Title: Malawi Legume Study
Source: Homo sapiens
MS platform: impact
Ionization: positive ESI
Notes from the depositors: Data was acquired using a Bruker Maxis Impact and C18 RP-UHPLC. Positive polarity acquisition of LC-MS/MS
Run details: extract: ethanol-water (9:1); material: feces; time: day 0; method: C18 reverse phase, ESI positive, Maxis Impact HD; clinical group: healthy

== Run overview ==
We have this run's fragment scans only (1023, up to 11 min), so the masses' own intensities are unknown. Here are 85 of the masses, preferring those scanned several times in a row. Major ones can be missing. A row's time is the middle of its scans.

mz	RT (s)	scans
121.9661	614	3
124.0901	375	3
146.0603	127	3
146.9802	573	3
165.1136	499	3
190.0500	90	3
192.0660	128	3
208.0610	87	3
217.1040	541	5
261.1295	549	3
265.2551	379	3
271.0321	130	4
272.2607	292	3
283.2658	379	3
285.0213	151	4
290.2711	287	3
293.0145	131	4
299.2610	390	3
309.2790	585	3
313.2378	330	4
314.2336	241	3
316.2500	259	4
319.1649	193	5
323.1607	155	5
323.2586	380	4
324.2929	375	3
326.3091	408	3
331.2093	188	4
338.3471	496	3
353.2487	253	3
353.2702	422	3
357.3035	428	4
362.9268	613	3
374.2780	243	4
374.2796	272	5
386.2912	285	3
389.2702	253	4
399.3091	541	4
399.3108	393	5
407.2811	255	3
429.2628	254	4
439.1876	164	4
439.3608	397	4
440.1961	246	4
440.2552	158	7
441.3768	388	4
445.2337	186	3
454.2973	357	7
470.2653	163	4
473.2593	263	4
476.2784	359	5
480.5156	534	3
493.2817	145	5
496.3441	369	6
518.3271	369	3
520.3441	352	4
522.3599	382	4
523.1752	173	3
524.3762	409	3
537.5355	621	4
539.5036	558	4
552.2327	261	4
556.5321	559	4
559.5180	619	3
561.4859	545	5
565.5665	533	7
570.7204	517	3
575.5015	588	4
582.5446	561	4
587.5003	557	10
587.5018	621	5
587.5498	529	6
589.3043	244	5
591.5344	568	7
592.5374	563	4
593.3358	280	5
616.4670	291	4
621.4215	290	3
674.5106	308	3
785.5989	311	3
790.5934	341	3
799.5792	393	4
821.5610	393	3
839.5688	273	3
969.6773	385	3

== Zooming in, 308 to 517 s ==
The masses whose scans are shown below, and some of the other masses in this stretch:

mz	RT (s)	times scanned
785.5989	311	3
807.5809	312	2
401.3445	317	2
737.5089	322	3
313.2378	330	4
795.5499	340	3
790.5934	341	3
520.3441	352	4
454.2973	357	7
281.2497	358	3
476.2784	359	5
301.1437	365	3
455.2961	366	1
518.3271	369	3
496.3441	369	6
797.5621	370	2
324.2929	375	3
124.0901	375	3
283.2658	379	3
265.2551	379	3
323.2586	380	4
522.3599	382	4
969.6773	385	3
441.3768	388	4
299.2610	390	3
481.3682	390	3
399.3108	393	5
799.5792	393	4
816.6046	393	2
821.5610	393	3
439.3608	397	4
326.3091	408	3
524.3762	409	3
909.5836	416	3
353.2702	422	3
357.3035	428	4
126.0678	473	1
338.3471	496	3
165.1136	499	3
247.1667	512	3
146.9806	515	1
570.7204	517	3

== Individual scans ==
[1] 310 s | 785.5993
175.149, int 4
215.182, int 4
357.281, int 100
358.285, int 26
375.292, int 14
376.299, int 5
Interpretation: Ion formula C48H81O8+; adduct and structure open. Likely class: Steroids and steroid derivatives.
Fragment ions:
  m/z 175.149 C13H19+
  m/z 357.281 C24H37O2+
  m/z 375.292 C24H39O3+

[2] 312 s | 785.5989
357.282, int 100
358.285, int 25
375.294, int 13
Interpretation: Ion formula C48H81O8+; adduct and structure open.
Fragment ions:
  m/z 357.282 C24H37O2+

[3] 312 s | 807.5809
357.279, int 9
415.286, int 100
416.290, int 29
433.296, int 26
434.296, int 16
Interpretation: Ion formula C48H80NaO8+; adduct and structure open.

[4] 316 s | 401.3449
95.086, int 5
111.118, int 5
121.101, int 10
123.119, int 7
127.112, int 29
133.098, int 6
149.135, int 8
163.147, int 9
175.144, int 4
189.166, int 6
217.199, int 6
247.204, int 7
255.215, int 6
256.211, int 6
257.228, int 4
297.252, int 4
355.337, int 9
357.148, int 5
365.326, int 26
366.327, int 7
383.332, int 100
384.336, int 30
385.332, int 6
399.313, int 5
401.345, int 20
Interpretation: Ion formula C27H45O2+; adduct and structure open.
Fragment ions:
  m/z 95.086 C7H11+
  m/z 111.118 C8H15+
  m/z 121.101 C9H13+
  m/z 127.112 C8H15O+
  m/z 163.147 C12H19+
  m/z 247.204 C17H27O+
  m/z 257.228 C19H29+
  m/z 355.337 C26H43+ loss of CH2O2
  m/z 383.332 C27H43O+ loss of H2O
  m/z 401.345 C27H45O2+ precursor
Ranked candidates for C27H44O2 [M+H]+:
  alfacalcidol, C=C1C(=CC=C2CCCC3(C)C2CCC3C(C)CCCC(C)C)CC(O)CC1O 0.25
  3beta-hydroxy-5-cholesten-26-al, CC(C=O)CCCC(C)C1CCC2C3CC=C4CC(O)CCC4(C)C3CCC12C 0.12
  cholesta-5,7-dien-3beta,25-diol, CC(CCCC(C)(C)O)C1CCC2C3=CC=C4CC(O)CCC4(C)C3CCC21C 0.10
  25-epoxycholesterol, CC(CCC1OC1(C)C)C1CCC2C3CC=C4CC(O)CCC4(C)C3CCC12C 0.06
  not listed 0.47

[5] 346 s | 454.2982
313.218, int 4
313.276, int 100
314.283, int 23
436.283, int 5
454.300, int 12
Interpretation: Fragments are those of a lysophosphatidylethanolamine. Mass fits LPE 16:0, C21H44NO7P, as [M+H]+.
Fragment ions:
  m/z 313.276 C19H37O3+
  m/z 436.283 C21H43NO6P+ loss of H2O

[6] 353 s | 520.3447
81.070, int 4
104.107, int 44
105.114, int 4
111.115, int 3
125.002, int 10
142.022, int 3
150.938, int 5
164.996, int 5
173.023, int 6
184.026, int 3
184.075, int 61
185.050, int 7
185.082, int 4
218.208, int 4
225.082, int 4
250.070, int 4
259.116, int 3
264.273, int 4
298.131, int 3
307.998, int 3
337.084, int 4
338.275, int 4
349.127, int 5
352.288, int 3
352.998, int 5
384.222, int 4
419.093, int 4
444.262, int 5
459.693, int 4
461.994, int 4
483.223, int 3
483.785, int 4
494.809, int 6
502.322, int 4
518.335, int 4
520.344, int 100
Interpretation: lysophosphatidylcholine; LPC 18:2; C26H50NO7P; [M+H]+.
Fragment ions:
  m/z 81.070 C6H9+
  m/z 104.107 C5H14NO+
  m/z 164.996 C4H6O5P+
  m/z 184.075 C12H10NO+
  m/z 185.082 C9H13O4+
  m/z 352.288 C21H38NO3+
  m/z 520.344 C26H51NO7P+ precursor

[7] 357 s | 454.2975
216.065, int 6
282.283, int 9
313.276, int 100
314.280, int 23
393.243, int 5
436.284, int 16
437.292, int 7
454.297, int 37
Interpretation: lysophosphatidylethanolamine; LPE 16:0; C21H44NO7P; [M+H]+.
Fragment ions:
  m/z 313.276 C19H37O3+
  m/z 393.243 C19H38O6P+ loss of C2H7NO
  m/z 436.284 C21H43NO6P+ loss of H2O
  m/z 454.297 C21H45NO7P+ precursor

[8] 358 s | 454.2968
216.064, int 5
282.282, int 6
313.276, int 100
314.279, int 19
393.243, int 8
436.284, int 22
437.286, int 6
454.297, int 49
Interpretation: [M+H]+ of LPE 16:0, C21H44NO7P (rule-based lipid annotation).
Fragment ions:
  m/z 313.276 C19H37O3+
  m/z 393.243 C19H38O6P+ loss of C2H7NO
  m/z 436.284 C21H43NO6P+ loss of H2O
  m/z 454.297 C21H45NO7P+ precursor

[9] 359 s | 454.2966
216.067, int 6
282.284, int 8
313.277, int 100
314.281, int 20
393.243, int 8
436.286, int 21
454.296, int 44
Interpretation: LPE 16:0, C21H44NO7P, [M+H]+; lysophosphatidylethanolamine by its class-specific fragments.
Fragment ions:
  m/z 393.243 C19H38O6P+ loss of C2H7NO
  m/z 436.286 C21H43NO6P+ loss of H2O
  m/z 454.296 C21H45NO7P+ precursor

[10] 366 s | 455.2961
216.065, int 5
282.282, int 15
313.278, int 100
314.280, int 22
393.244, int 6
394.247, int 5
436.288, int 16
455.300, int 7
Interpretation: Ion formula probably C21H45NO7P+. What was isolated is the M+1 isotope of that ion.

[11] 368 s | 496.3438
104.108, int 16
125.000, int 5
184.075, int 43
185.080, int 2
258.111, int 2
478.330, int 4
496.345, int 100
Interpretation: lysophosphatidylcholine; LPC 16:0; C24H50NO7P; [M+H]+.
Fragment ions:
  m/z 104.108 C5H14NO+
  m/z 125.000 C2H6O4P+
  m/z 478.330 C24H49NO6P+ loss of H2O
  m/z 496.345 C24H51NO7P+ precursor

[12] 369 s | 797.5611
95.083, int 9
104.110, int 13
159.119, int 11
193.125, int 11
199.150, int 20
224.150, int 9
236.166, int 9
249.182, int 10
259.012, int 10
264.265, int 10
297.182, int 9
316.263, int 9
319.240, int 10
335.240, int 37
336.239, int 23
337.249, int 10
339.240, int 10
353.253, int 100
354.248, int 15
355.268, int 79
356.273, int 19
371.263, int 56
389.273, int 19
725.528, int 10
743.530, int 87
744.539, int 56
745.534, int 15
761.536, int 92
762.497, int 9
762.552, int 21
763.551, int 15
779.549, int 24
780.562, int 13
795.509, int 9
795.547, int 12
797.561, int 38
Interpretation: Ion formula probably C48H77O9+.
Fragment ions:
  m/z 199.150 C15H19+
  m/z 297.182 C20H25O2+
  m/z 319.240 C24H31+
  m/z 339.240 C16H35O7+
  m/z 353.253 C17H37O7+
  m/z 743.530 C48H71O6+ loss of 3 H2O
  m/z 761.536 C48H73O7+ loss of 2 H2O
  m/z 779.549 C48H75O8+ loss of H2O
  m/z 797.561 C48H77O9+ precursor
Ranked candidates for C48H76O9 [M+H]+:
  CC(CCC(=O)OC1CCC2(C)C(C1)CC(O)C1C2CC(O)C2(C)C(C(C)CCC(=O)O)CCC12)C1CCC2C3C(=O)CC4CC(O)CCC4(C)C3CC(O)C12C (in silico) 0.19
  not listed 0.81

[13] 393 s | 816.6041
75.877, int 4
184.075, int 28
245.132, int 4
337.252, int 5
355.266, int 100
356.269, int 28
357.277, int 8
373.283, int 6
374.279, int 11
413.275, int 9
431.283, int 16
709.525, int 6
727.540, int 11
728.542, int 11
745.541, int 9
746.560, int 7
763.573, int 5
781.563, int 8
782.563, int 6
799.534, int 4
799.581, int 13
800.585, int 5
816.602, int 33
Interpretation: Ion formula probably C48H82NO9+. This scan alone may not settle the call.
Fragment ions:
  m/z 184.075 C12H10NO+
  m/z 245.132 C19H17+
  m/z 337.252 C24H33O+
  m/z 355.266 C24H35O2+
  m/z 357.277 C24H37O2+
  m/z 413.275 C19H41O9+
  m/z 709.525 C41H73O9+
  m/z 728.542 C44H74NO7+ loss of C4H8O2
  m/z 745.541 C48H73O6+
  m/z 746.560 C44H76NO8+ loss of C4H6O
  m/z 763.573 C45H79O9+ loss of C3H3N
  m/z 781.563 C48H77O8+ loss of H2O + NH3
  m/z 782.563 C47H76NO8+
  m/z 816.602 C48H82NO9+ precursor

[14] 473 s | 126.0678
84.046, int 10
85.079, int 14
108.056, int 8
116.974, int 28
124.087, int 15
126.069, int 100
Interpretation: Ion formula probably C5H8N3O+.

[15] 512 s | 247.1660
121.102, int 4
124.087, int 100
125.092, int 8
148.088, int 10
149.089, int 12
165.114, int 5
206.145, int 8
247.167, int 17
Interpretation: Ion formula C12H19N6+; adduct and structure open. This scan alone may not settle the call.
Fragment ions:
  m/z 124.087 C6H10N3+
  m/z 148.088 C8H10N3+ loss of C4H9N3
  m/z 165.114 C8H13N4+ loss of C4H6N2
  m/z 247.167 C12H19N6+ precursor

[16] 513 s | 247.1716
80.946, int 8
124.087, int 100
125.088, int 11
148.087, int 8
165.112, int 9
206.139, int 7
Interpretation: Ion formula probably C16H23O2+. This scan alone may not settle the call.

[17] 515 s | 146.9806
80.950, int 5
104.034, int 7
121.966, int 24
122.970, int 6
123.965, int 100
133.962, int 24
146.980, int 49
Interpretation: Likely inorganic or metal-containing ion.

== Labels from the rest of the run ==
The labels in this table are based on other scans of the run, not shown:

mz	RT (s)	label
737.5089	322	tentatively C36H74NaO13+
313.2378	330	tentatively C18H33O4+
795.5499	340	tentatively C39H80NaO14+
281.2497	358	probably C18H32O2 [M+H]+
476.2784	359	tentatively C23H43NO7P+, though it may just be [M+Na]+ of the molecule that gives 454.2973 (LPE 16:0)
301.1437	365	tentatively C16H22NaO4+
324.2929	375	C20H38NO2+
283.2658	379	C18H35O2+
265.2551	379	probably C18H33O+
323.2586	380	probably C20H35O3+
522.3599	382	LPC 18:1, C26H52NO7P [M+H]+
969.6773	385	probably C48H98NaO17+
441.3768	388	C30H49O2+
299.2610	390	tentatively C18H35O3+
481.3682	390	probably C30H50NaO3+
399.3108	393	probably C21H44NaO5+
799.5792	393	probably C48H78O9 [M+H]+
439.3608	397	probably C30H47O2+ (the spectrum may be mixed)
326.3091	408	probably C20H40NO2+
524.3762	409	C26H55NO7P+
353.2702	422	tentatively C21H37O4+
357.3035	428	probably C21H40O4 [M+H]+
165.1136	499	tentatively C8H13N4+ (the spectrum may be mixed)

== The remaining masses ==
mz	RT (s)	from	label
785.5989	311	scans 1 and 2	C48H81O8+
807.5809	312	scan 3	C48H80NaO8+
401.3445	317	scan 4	C27H45O2+
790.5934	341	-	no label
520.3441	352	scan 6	LPC 18:2, C26H50NO7P [M+H]+
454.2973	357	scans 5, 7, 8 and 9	LPE 16:0, C21H44NO7P [M+H]+
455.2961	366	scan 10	perhaps an isotope peak of C21H45NO7P+
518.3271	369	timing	probably [M+Na]+ of the molecule that gives 496.3441 (LPC 16:0)
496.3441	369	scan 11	LPC 16:0, C24H50NO7P [M+H]+
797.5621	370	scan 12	tentatively C48H77O9+
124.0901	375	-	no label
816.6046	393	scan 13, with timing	probably [M+NH4]+ of the molecule that gives 799.5792 (C48H78O9)
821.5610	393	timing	probably [M+Na]+ of the molecule that gives 799.5792 (C48H78O9)
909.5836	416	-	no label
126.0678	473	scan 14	tentatively C5H8N3O+
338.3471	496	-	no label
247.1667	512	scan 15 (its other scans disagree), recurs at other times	probably C12H19N6+ (perhaps background, or a peak's tail)
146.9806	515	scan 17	probably an inorganic or metal-containing ion
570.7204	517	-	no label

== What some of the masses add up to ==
- At 369 s, 2 masses probably come from one molecule, LPC 16:0 (C24H50NO7P): 496.3441 [M+H]+ and 518.3271 [M+Na]+.
- At 393 s, 3 masses probably come from one molecule, C48H78O9: 799.5792 [M+H]+, 821.5610 [M+Na]+ and 816.6046 [M+NH4]+.